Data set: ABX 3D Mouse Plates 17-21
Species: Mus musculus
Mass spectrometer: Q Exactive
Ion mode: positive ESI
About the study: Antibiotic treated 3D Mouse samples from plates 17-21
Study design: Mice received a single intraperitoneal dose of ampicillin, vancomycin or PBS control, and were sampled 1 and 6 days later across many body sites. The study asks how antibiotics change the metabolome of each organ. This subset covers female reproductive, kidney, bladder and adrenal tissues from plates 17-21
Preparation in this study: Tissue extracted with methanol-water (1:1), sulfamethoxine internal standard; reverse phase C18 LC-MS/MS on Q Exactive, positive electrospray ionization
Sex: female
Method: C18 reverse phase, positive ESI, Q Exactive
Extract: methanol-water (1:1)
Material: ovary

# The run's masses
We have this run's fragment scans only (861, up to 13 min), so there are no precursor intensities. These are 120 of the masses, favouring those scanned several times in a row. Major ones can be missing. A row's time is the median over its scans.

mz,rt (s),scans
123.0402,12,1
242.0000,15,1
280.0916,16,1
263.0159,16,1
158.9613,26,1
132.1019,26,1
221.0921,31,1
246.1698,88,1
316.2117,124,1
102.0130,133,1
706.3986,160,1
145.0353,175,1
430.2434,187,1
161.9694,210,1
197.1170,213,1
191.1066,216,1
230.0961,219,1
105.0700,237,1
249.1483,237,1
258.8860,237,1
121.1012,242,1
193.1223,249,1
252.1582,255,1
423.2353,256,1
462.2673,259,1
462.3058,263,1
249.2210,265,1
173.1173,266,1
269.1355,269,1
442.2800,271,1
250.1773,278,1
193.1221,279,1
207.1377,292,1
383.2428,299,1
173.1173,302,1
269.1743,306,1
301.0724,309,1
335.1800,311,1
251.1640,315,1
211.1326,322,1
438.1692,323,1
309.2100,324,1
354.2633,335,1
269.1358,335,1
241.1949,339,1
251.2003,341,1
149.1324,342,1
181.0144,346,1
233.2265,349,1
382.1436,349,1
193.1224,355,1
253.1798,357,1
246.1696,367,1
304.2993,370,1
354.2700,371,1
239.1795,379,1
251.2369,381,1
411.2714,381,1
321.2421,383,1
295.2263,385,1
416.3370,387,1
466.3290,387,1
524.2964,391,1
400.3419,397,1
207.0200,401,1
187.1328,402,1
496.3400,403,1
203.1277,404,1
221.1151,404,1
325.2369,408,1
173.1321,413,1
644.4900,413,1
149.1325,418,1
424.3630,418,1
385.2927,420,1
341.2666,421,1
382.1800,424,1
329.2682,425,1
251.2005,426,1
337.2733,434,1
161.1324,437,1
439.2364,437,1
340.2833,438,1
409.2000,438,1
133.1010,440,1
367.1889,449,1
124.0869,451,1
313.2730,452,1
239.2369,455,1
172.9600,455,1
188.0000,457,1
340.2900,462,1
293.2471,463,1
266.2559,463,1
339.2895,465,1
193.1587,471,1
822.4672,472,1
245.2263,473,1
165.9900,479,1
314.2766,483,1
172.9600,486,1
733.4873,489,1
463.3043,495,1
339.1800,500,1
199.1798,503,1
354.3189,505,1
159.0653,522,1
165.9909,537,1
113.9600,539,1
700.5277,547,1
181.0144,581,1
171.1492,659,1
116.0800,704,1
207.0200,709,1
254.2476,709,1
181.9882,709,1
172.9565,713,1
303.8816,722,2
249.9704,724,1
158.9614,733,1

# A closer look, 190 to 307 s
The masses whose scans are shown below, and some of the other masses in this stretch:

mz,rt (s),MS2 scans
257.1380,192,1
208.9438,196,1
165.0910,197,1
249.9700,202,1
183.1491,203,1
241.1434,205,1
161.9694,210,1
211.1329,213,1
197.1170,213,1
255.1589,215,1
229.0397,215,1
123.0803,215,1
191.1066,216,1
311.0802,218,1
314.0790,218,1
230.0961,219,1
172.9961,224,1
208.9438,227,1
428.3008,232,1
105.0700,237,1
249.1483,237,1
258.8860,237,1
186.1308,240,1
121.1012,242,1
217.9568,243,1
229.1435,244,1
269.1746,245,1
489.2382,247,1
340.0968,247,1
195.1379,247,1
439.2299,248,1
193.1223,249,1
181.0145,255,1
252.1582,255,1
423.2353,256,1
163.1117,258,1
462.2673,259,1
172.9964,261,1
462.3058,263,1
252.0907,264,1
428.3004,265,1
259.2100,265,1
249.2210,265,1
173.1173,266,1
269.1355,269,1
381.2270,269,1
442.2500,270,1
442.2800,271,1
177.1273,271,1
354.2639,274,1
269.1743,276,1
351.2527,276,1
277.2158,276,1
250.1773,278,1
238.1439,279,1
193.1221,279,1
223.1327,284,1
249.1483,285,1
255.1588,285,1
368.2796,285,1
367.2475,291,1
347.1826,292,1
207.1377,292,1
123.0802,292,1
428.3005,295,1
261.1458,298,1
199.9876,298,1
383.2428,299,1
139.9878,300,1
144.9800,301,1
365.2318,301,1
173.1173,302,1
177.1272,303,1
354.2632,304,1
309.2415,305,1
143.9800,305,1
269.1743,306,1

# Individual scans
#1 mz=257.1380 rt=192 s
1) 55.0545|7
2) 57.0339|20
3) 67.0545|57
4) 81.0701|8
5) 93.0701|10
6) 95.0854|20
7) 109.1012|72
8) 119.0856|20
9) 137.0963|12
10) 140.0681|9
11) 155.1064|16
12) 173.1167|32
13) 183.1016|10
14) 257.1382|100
Ion formula probably C13H21O5+. Estimated probability 0.80.
Peak assignments:
m/z 55.0545 C4H7+
m/z 57.0339 C3H5O+
m/z 67.0545 C5H7+
m/z 81.0701 C6H9+
m/z 93.0701 C7H9+
m/z 95.0854 C7H11+
m/z 109.1012 C8H13+
m/z 119.0856 C9H11+
m/z 137.0963 C9H13O+
m/z 155.1064 C9H15O2+
m/z 173.1167 C9H17O3+
m/z 183.1016 C10H15O3+
m/z 257.1382 precursor

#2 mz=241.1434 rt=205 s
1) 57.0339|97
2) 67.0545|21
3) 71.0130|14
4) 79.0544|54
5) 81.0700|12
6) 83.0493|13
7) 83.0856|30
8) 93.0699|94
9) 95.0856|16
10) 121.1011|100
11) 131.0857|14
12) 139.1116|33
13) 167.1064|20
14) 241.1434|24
Composition C13H21O4+; not identified further. Estimated probability 0.99.
Peak assignments:
m/z 57.0339 C3H5O+
m/z 67.0545 C5H7+
m/z 71.0130 C3H3O2+
m/z 79.0544 C6H7+
m/z 81.0700 C6H9+
m/z 83.0493 C5H7O+
m/z 83.0856 C6H11+
m/z 93.0699 C7H9+
m/z 95.0856 C7H11+
m/z 121.1011 C9H13+
m/z 131.0857 C10H11+
m/z 139.1116 C9H15O+
m/z 167.1064 C10H15O2+
m/z 241.1434 precursor

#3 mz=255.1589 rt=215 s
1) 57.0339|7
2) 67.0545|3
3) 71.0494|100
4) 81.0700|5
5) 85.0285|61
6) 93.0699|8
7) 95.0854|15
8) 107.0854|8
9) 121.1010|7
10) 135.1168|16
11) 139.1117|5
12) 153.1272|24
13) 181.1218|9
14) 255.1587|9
Composition C14H23O4+; not identified further. Estimated probability 0.96.
Peak assignments:
m/z 57.0339 C3H5O+
m/z 71.0494 C4H7O+
m/z 81.0700 C6H9+
m/z 85.0285 C4H5O2+
m/z 93.0699 C7H9+
m/z 95.0854 C7H11+
m/z 107.0854 C8H11+
m/z 121.1010 C9H13+
m/z 135.1168 C10H15+
m/z 139.1117 C9H15O+
m/z 153.1272 C10H17O+
m/z 181.1218 C11H17O2+
m/z 255.1587 precursor

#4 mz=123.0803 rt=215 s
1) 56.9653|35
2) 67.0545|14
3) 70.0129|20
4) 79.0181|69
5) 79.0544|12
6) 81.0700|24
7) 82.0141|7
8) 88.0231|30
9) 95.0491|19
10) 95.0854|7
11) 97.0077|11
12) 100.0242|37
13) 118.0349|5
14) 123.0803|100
Likely formula C8H10O ([M+H]+, ion C8H11O+). Estimated probability 0.96.
Peak assignments:
m/z 67.0545 C5H7+
m/z 79.0181 C5H3O+
m/z 79.0544 C6H7+
m/z 81.0700 C6H9+
m/z 95.0491 C6H7O+
m/z 95.0854 C7H11+
m/z 123.0803 precursor

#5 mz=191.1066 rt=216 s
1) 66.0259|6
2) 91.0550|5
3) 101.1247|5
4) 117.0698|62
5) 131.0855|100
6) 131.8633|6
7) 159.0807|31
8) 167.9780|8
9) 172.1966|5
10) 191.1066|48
Composition C12H15O2+; not identified further. Estimated probability 1.00.
Peak assignments:
m/z 91.0550 C7H7+
m/z 117.0698 C9H9+
m/z 131.0855 C10H11+
m/z 159.0807 C11H11O+
m/z 191.1066 precursor

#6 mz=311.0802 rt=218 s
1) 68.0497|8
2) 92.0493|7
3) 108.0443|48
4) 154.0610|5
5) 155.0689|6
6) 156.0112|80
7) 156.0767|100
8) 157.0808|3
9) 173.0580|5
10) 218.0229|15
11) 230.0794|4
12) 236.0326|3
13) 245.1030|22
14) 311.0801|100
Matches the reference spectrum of Sulfadimethoxine. Formula C12H14N4O4S, ion [M+H]+, structure c1cc(N)ccc1S(=O)(=O)Nc1cc(OC)nc(OC)n1. Could also be Sulfadoxine (COc1ncnc(NS(=O)(=O)c2ccc(N)cc2)c1OC).
Peak assignments:
m/z 92.0493 C6H6N+
m/z 108.0443 C6H6NO+
m/z 154.0610 C6H8N3O2+
m/z 156.0112 C6H6NO2S+
m/z 156.0767 C6H10N3O2+
m/z 218.0229 C6H8N3O4S+
m/z 245.1030 C12H13N4O2+
m/z 311.0801 precursor

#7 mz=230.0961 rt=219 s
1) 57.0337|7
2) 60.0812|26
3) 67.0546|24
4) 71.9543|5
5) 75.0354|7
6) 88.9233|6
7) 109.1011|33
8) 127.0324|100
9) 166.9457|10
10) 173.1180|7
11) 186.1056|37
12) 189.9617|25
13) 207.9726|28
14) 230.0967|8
Composition C9H16N3O2S+; not identified further. Estimated probability 1.00.
Peak assignments:
m/z 57.0337 C3H5O+
m/z 60.0812 C3H10N+
m/z 67.0546 C5H7+
m/z 109.1011 C8H13+
m/z 127.0324 C5H7N2S+
m/z 186.1056 C8H16N3S+
m/z 230.0967 precursor

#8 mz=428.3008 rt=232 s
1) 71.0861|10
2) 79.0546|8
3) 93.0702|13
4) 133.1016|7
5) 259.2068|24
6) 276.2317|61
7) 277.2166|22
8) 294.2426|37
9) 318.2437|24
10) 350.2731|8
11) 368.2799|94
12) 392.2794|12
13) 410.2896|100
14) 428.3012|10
Likely formula C23H41NO6 ([M+H]+, ion C23H42NO6+). Estimated probability 0.70.
Peak assignments:
m/z 71.0861 C5H11+
m/z 79.0546 C6H7+
m/z 93.0702 C7H9+
m/z 133.1016 C10H13+
m/z 276.2317 C18H30NO+
m/z 277.2166 C18H29O2+
m/z 294.2426 C18H32NO2+
m/z 368.2799 C21H38NO4+
m/z 392.2794 C23H38NO4+
m/z 410.2896 C23H40NO5+
m/z 428.3012 precursor

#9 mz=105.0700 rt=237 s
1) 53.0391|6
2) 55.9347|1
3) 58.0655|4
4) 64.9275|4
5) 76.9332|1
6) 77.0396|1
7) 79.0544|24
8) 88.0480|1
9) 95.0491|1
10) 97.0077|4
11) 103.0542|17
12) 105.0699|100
Composition C8H9+; not identified further. Estimated probability 1.00.
Peak assignments:
m/z 53.0391 C4H5+
m/z 79.0544 C6H7+
m/z 105.0699 precursor

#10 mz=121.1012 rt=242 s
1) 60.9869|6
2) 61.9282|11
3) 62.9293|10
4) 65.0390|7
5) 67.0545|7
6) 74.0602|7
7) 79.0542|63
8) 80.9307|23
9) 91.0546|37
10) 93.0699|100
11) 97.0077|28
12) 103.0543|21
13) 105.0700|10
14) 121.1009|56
Composition C9H13+; not identified further. Estimated probability 1.00.
Peak assignments:
m/z 65.0390 C5H5+
m/z 67.0545 C5H7+
m/z 79.0542 C6H7+
m/z 91.0546 C7H7+
m/z 93.0699 C7H9+
m/z 105.0700 C8H9+
m/z 121.1009 precursor

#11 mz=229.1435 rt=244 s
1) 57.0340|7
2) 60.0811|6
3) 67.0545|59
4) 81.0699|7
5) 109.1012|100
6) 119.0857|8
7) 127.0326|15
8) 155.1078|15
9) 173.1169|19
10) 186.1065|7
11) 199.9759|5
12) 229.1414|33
Likely formula C12H20O4 ([M+H]+, ion C12H21O4+). Estimated probability 0.94.
Peak assignments:
m/z 57.0340 C3H5O+
m/z 67.0545 C5H7+
m/z 81.0699 C6H9+
m/z 109.1012 C8H13+
m/z 119.0857 C9H11+
m/z 173.1169 C9H17O3+
m/z 229.1414 precursor

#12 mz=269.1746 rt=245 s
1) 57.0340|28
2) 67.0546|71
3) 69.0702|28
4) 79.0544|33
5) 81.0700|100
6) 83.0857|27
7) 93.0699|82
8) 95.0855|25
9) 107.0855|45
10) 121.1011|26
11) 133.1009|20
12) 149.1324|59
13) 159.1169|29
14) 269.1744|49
Composition C15H25O4+; not identified further. Estimated probability 1.00.
Peak assignments:
m/z 57.0340 C3H5O+
m/z 67.0546 C5H7+
m/z 69.0702 C5H9+
m/z 79.0544 C6H7+
m/z 81.0700 C6H9+
m/z 83.0857 C6H11+
m/z 93.0699 C7H9+
m/z 95.0855 C7H11+
m/z 107.0855 C8H11+
m/z 121.1011 C9H13+
m/z 133.1009 C10H13+
m/z 149.1324 C11H17+
m/z 159.1169 C12H15+
m/z 269.1744 precursor

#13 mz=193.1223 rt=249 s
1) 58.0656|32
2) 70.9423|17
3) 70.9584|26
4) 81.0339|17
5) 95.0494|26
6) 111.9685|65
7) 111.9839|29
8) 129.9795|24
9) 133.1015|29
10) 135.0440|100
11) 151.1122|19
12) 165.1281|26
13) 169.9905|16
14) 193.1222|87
Composition C12H17O2+; not identified further. Estimated probability 0.96.
Peak assignments:
m/z 81.0339 C5H5O+
m/z 95.0494 C6H7O+
m/z 133.1015 C10H13+
m/z 135.0440 C8H7O2+
m/z 151.1122 C10H15O+
m/z 165.1281 C11H17O+
m/z 193.1222 precursor

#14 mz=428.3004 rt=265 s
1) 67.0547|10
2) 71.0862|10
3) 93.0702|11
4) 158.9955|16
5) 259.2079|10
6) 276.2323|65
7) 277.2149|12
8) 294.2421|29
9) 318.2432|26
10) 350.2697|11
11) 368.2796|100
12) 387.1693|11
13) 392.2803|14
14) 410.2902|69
Composition C23H42NO6+; not identified further. Estimated probability 0.99.
Peak assignments:
m/z 67.0547 C5H7+
m/z 71.0862 C5H11+
m/z 93.0702 C7H9+
m/z 276.2323 C18H30NO+
m/z 294.2421 C18H32NO2+
m/z 318.2432 C20H32NO2+
m/z 350.2697 C21H36NO3+
m/z 368.2796 C21H38NO4+
m/z 392.2803 C23H38NO4+
m/z 410.2902 C23H40NO5+

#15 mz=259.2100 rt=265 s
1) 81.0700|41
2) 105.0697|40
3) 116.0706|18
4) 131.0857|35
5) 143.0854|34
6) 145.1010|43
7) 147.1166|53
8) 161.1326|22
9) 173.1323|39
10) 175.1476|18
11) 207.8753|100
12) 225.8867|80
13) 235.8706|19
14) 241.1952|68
Unassigned.

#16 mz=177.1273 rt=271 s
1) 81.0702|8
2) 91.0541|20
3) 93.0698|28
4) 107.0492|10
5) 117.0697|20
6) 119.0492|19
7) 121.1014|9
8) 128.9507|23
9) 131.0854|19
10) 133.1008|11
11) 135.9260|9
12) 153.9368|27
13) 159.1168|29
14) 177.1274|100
Composition C12H17O+; not identified further. Estimated probability 1.00.
Peak assignments:
m/z 81.0702 C6H9+
m/z 91.0541 C7H7+
m/z 93.0698 C7H9+
m/z 107.0492 C7H7O+
m/z 117.0697 C9H9+
m/z 119.0492 C8H7O+
m/z 121.1014 C9H13+
m/z 131.0854 C10H11+
m/z 133.1008 C10H13+
m/z 159.1168 C12H15+
m/z 177.1274 precursor

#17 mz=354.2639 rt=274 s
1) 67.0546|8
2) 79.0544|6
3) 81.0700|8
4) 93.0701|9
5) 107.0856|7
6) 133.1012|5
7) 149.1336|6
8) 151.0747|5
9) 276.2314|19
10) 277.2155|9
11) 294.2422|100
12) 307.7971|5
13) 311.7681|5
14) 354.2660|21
Composition C20H36NO4+; not identified further. Estimated probability 1.00.
Peak assignments:
m/z 67.0546 C5H7+
m/z 79.0544 C6H7+
m/z 81.0700 C6H9+
m/z 93.0701 C7H9+
m/z 107.0856 C8H11+
m/z 133.1012 C10H13+
m/z 151.0747 C9H11O2+
m/z 276.2314 C18H30NO+
m/z 277.2155 C18H29O2+
m/z 294.2422 C18H32NO2+
m/z 354.2660 precursor

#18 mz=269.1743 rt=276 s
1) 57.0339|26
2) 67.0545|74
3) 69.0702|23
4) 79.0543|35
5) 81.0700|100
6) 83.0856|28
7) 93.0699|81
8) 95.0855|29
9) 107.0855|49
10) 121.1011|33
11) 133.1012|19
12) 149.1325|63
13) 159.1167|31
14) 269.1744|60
Composition C15H25O4+; not identified further. Estimated probability 1.00.
Peak assignments:
m/z 57.0339 C3H5O+
m/z 67.0545 C5H7+
m/z 69.0702 C5H9+
m/z 79.0543 C6H7+
m/z 81.0700 C6H9+
m/z 83.0856 C6H11+
m/z 93.0699 C7H9+
m/z 95.0855 C7H11+
m/z 107.0855 C8H11+
m/z 121.1011 C9H13+
m/z 133.1012 C10H13+
m/z 149.1325 C11H17+
m/z 159.1167 C12H15+
m/z 269.1744 precursor

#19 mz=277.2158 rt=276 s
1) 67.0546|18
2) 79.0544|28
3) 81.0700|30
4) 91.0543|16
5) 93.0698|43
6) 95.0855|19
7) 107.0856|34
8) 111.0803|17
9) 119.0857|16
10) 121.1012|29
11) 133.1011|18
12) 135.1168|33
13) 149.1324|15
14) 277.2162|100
Composition C18H29O2+; not identified further. Estimated probability 1.00.
Peak assignments:
m/z 67.0546 C5H7+
m/z 79.0544 C6H7+
m/z 81.0700 C6H9+
m/z 91.0543 C7H7+
m/z 93.0698 C7H9+
m/z 95.0855 C7H11+
m/z 107.0856 C8H11+
m/z 111.0803 C7H11O+
m/z 119.0857 C9H11+
m/z 121.1012 C9H13+
m/z 133.1011 C10H13+
m/z 135.1168 C10H15+
m/z 149.1324 C11H17+
m/z 277.2162 precursor

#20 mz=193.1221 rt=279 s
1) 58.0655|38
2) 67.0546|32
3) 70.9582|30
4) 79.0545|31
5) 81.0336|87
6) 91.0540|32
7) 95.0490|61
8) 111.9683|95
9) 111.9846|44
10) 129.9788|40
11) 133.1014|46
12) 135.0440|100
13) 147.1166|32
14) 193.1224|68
Composition C12H17O2+; not identified further. Estimated probability 0.98.
Peak assignments:
m/z 67.0546 C5H7+
m/z 79.0545 C6H7+
m/z 81.0336 C5H5O+
m/z 91.0540 C7H7+
m/z 95.0490 C6H7O+
m/z 133.1014 C10H13+
m/z 135.0440 C8H7O2+
m/z 147.1166 C11H15+
m/z 193.1224 precursor

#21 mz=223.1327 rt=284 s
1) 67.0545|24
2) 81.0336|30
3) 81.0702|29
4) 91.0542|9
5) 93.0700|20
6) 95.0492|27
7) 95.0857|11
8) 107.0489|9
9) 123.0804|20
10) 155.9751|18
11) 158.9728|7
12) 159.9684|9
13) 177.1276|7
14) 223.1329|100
Composition C13H19O3+; not identified further. Estimated probability 1.00.
Peak assignments:
m/z 67.0545 C5H7+
m/z 81.0336 C5H5O+
m/z 81.0702 C6H9+
m/z 91.0542 C7H7+
m/z 93.0700 C7H9+
m/z 95.0492 C6H7O+
m/z 95.0857 C7H11+
m/z 107.0489 C7H7O+
m/z 123.0804 C8H11O+
m/z 177.1276 C12H17O+
m/z 223.1329 precursor

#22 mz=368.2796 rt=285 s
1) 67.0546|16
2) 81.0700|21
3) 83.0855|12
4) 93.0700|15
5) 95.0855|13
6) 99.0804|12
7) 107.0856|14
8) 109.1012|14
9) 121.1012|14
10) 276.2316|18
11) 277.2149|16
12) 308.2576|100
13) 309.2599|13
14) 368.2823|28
Composition C21H38NO4+; not identified further. Estimated probability 1.00.
Peak assignments:
m/z 67.0546 C5H7+
m/z 81.0700 C6H9+
m/z 83.0855 C6H11+
m/z 93.0700 C7H9+
m/z 95.0855 C7H11+
m/z 99.0804 C6H11O+
m/z 107.0856 C8H11+
m/z 109.1012 C8H13+
m/z 121.1012 C9H13+
m/z 276.2316 C18H30NO+
m/z 308.2576 C19H34NO2+
m/z 368.2823 precursor

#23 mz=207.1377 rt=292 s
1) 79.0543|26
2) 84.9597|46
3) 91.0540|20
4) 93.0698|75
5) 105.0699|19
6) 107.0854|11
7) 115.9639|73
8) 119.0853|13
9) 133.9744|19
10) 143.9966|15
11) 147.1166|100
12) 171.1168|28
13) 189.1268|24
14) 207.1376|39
Composition C13H19O2+; not identified further. Estimated probability 1.00.
Peak assignments:
m/z 79.0543 C6H7+
m/z 91.0540 C7H7+
m/z 93.0698 C7H9+
m/z 105.0699 C8H9+
m/z 107.0854 C8H11+
m/z 119.0853 C9H11+
m/z 147.1166 C11H15+
m/z 171.1168 C13H15+
m/z 189.1268 C13H17O+
m/z 207.1376 precursor

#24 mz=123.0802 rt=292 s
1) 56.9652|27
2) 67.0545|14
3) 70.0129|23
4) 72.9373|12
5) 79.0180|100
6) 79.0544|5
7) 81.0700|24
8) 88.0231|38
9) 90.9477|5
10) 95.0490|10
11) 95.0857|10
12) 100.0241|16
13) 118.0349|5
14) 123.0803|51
Likely formula C8H10O ([M+H]+, ion C8H11O+). Estimated probability 0.98.
Ranked candidates for C8H10O [M+H]+:
4-Methylbenzyl alcohol, Cc1ccc(CO)cc1, p=0.09
Benzyl methyl ether, COCc1ccccc1, p=0.06
1-Phenylethanol, CC(O)c1ccccc1, p=0.05
2-Methylbenzyl alcohol, Cc1ccccc1CO, p=0.05
2-Phenylethanol, OCCc1ccccc1, p=0.04
not listed, p=0.71
Peak assignments:
m/z 67.0545 C5H7+
m/z 79.0180 C5H3O+
m/z 79.0544 C6H7+
m/z 81.0700 C6H9+
m/z 95.0490 C6H7O+
m/z 95.0857 C7H11+
m/z 123.0803 precursor

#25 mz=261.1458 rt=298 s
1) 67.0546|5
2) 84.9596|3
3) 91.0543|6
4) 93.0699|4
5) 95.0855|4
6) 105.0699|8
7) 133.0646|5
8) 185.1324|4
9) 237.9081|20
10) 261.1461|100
Ion formula probably C14H22NaO3+. Another ion of the same compound would help confirm this. Estimated probability 0.53.
Peak assignments:
m/z 67.0546 C5H7+
m/z 91.0543 C7H7+
m/z 93.0699 C7H9+
m/z 95.0855 C7H11+
m/z 105.0699 C8H9+
m/z 133.0646 C9H9O+
m/z 185.1324 C14H17+
m/z 261.1461 precursor

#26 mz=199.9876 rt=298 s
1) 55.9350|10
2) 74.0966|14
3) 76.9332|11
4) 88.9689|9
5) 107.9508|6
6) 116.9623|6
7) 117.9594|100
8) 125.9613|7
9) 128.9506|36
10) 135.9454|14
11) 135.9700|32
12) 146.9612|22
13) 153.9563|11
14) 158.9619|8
Likely inorganic or metal-containing ion. Estimated probability 0.80.

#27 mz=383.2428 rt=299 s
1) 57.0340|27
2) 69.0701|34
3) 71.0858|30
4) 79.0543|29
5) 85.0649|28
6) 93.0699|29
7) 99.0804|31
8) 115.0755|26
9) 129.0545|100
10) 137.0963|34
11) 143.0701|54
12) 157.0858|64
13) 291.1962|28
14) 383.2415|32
Composition C21H35O6+; not identified further. Estimated probability 0.91.
Peak assignments:
m/z 57.0340 C3H5O+
m/z 69.0701 C5H9+
m/z 71.0858 C5H11+
m/z 79.0543 C6H7+
m/z 85.0649 C5H9O+
m/z 93.0699 C7H9+
m/z 99.0804 C6H11O+
m/z 115.0755 C6H11O2+
m/z 129.0545 C6H9O3+
m/z 137.0963 C9H13O+
m/z 143.0701 C7H11O3+
m/z 157.0858 C8H13O3+
m/z 291.1962 C18H27O3+
m/z 383.2415 precursor

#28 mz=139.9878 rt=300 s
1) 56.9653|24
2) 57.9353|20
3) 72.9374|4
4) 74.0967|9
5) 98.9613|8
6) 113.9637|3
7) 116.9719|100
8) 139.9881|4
Likely inorganic or metal-containing ion. Estimated probability 0.80.

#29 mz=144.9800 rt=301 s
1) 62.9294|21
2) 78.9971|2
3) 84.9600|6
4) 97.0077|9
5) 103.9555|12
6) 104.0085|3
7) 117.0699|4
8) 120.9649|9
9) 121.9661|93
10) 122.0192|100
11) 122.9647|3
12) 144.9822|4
Likely inorganic or metal-containing ion. Estimated probability 0.80.

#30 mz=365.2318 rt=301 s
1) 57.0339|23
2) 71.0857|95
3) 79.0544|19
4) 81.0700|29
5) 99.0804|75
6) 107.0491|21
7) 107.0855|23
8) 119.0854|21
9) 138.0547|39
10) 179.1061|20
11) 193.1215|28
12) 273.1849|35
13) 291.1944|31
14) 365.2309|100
Ion formula probably C21H33O5+. A better scan would help confirm this. Estimated probability 0.88.
Peak assignments:
m/z 57.0339 C3H5O+
m/z 71.0857 C5H11+
m/z 79.0544 C6H7+
m/z 81.0700 C6H9+
m/z 99.0804 C6H11O+
m/z 107.0491 C7H7O+
m/z 107.0855 C8H11+
m/z 119.0854 C9H11+
m/z 179.1061 C11H15O2+
m/z 193.1215 C12H17O2+
m/z 273.1849 C18H25O2+
m/z 291.1944 C18H27O3+
m/z 365.2309 precursor

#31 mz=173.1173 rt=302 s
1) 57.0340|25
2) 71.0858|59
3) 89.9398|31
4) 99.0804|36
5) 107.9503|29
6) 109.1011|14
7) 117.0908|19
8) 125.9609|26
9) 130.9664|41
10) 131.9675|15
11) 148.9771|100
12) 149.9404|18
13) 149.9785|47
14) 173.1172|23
Composition C9H17O3+; not identified further. A better scan would help confirm this. Much of the strong signal is not assigned to this ion.

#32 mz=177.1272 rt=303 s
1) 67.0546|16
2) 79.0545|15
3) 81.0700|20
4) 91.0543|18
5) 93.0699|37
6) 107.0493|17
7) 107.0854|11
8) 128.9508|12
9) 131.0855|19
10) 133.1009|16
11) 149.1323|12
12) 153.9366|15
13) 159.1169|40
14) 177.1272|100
Composition C12H17O+; not identified further. Estimated probability 1.00.
Peak assignments:
m/z 67.0546 C5H7+
m/z 79.0545 C6H7+
m/z 81.0700 C6H9+
m/z 91.0543 C7H7+
m/z 93.0699 C7H9+
m/z 107.0493 C7H7O+
m/z 107.0854 C8H11+
m/z 131.0855 C10H11+
m/z 133.1009 C10H13+
m/z 149.1323 C11H17+
m/z 159.1169 C12H15+
m/z 177.1272 precursor

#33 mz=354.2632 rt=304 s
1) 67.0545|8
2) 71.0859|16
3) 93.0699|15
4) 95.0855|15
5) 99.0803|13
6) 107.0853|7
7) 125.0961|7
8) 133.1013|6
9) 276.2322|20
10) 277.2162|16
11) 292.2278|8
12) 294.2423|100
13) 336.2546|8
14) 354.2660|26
Composition C20H36NO4+; not identified further. Estimated probability 1.00.
Peak assignments:
m/z 67.0545 C5H7+
m/z 71.0859 C5H11+
m/z 93.0699 C7H9+
m/z 95.0855 C7H11+
m/z 99.0803 C6H11O+
m/z 107.0853 C8H11+
m/z 125.0961 C8H13O+
m/z 133.1013 C10H13+
m/z 276.2322 C18H30NO+
m/z 277.2162 C18H29O2+
m/z 292.2278 C18H30NO2+
m/z 294.2423 C18H32NO2+
m/z 354.2660 precursor

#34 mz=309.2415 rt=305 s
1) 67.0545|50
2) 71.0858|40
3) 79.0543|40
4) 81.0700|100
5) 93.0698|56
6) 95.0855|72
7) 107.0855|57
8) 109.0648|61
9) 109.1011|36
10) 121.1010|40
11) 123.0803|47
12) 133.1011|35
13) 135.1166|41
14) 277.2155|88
Composition C19H33O3+; not identified further. Estimated probability 0.97.
Peak assignments:
m/z 67.0545 C5H7+
m/z 71.0858 C5H11+
m/z 79.0543 C6H7+
m/z 81.0700 C6H9+
m/z 93.0698 C7H9+
m/z 95.0855 C7H11+
m/z 107.0855 C8H11+
m/z 109.0648 C7H9O+
m/z 109.1011 C8H13+
m/z 121.1010 C9H13+
m/z 123.0803 C8H11O+
m/z 133.1011 C10H13+
m/z 135.1166 C10H15+
m/z 277.2155 C18H29O2+

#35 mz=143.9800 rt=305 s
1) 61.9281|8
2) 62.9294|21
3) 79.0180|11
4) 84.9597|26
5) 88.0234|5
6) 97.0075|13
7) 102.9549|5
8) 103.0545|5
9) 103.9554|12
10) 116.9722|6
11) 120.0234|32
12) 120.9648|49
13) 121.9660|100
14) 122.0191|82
Likely inorganic or metal-containing ion. Estimated probability 0.80.

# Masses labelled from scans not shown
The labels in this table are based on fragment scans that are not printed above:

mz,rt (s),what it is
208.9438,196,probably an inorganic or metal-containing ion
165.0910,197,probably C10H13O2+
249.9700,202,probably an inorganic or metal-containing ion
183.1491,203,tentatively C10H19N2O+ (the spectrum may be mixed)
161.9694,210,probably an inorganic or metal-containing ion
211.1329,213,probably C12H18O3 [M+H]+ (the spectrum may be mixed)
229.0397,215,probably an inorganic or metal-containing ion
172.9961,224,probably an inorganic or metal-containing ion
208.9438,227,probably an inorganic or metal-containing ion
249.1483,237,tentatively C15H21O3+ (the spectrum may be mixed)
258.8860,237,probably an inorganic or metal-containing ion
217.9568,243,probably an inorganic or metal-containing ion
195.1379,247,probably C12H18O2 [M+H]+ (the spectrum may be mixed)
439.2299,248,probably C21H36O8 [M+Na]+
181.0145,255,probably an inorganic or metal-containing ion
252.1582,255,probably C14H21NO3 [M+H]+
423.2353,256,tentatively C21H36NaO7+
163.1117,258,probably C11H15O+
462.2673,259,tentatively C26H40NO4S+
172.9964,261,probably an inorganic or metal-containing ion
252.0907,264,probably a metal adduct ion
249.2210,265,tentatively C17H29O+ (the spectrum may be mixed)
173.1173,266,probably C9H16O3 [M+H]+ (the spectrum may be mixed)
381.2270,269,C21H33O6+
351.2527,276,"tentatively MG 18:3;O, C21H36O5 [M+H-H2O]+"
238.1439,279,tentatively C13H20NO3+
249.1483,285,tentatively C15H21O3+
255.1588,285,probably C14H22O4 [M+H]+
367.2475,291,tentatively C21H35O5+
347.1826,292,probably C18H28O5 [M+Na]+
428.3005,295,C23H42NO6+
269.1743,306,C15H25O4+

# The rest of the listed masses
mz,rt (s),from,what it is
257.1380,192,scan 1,tentatively C13H21O5+
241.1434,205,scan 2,C13H21O4+
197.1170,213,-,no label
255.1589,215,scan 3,C14H23O4+
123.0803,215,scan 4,probably C8H10O [M+H]+
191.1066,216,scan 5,C12H15O2+
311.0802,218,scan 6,"putatively Sulfadimethoxine or an isomer, C12H14N4O4S [M+H]+, often an added standard"
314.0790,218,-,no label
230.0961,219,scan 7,C9H16N3O2S+
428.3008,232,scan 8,probably C23H41NO6 [M+H]+
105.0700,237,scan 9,C8H9+
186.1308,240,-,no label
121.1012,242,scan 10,C9H13+
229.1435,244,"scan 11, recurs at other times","probably C12H20O4 [M+H]+ (perhaps background, or a peak's tail)"
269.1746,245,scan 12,C15H25O4+
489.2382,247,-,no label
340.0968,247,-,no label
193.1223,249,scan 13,C12H17O2+
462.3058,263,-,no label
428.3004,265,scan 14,C23H42NO6+
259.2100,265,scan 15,no label
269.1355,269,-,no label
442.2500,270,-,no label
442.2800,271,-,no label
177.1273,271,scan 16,C12H17O+
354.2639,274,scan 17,C20H36NO4+
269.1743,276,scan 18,C15H25O4+
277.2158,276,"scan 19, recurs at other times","C18H29O2+ (perhaps background, or a peak's tail)"
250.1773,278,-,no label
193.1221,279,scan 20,C12H17O2+
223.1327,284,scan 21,C13H19O3+
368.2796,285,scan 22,C21H38NO4+
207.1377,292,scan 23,C13H19O2+
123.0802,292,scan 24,probably C8H10O [M+H]+
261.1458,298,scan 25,tentatively C14H22NaO3+
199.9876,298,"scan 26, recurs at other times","probably an inorganic or metal-containing ion (perhaps background, or a peak's tail)"
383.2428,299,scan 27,C21H35O6+
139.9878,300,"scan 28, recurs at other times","probably an inorganic or metal-containing ion (perhaps background, or a peak's tail)"
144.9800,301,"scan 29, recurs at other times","probably an inorganic or metal-containing ion (perhaps background, or a peak's tail)"
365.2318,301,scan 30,tentatively C21H33O5+
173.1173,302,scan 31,probably C9H17O3+ (the spectrum may be mixed)
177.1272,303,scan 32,C12H17O+
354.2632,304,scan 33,C20H36NO4+
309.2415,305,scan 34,C19H33O3+
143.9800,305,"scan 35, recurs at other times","probably an inorganic or metal-containing ion (perhaps background, or a peak's tail)"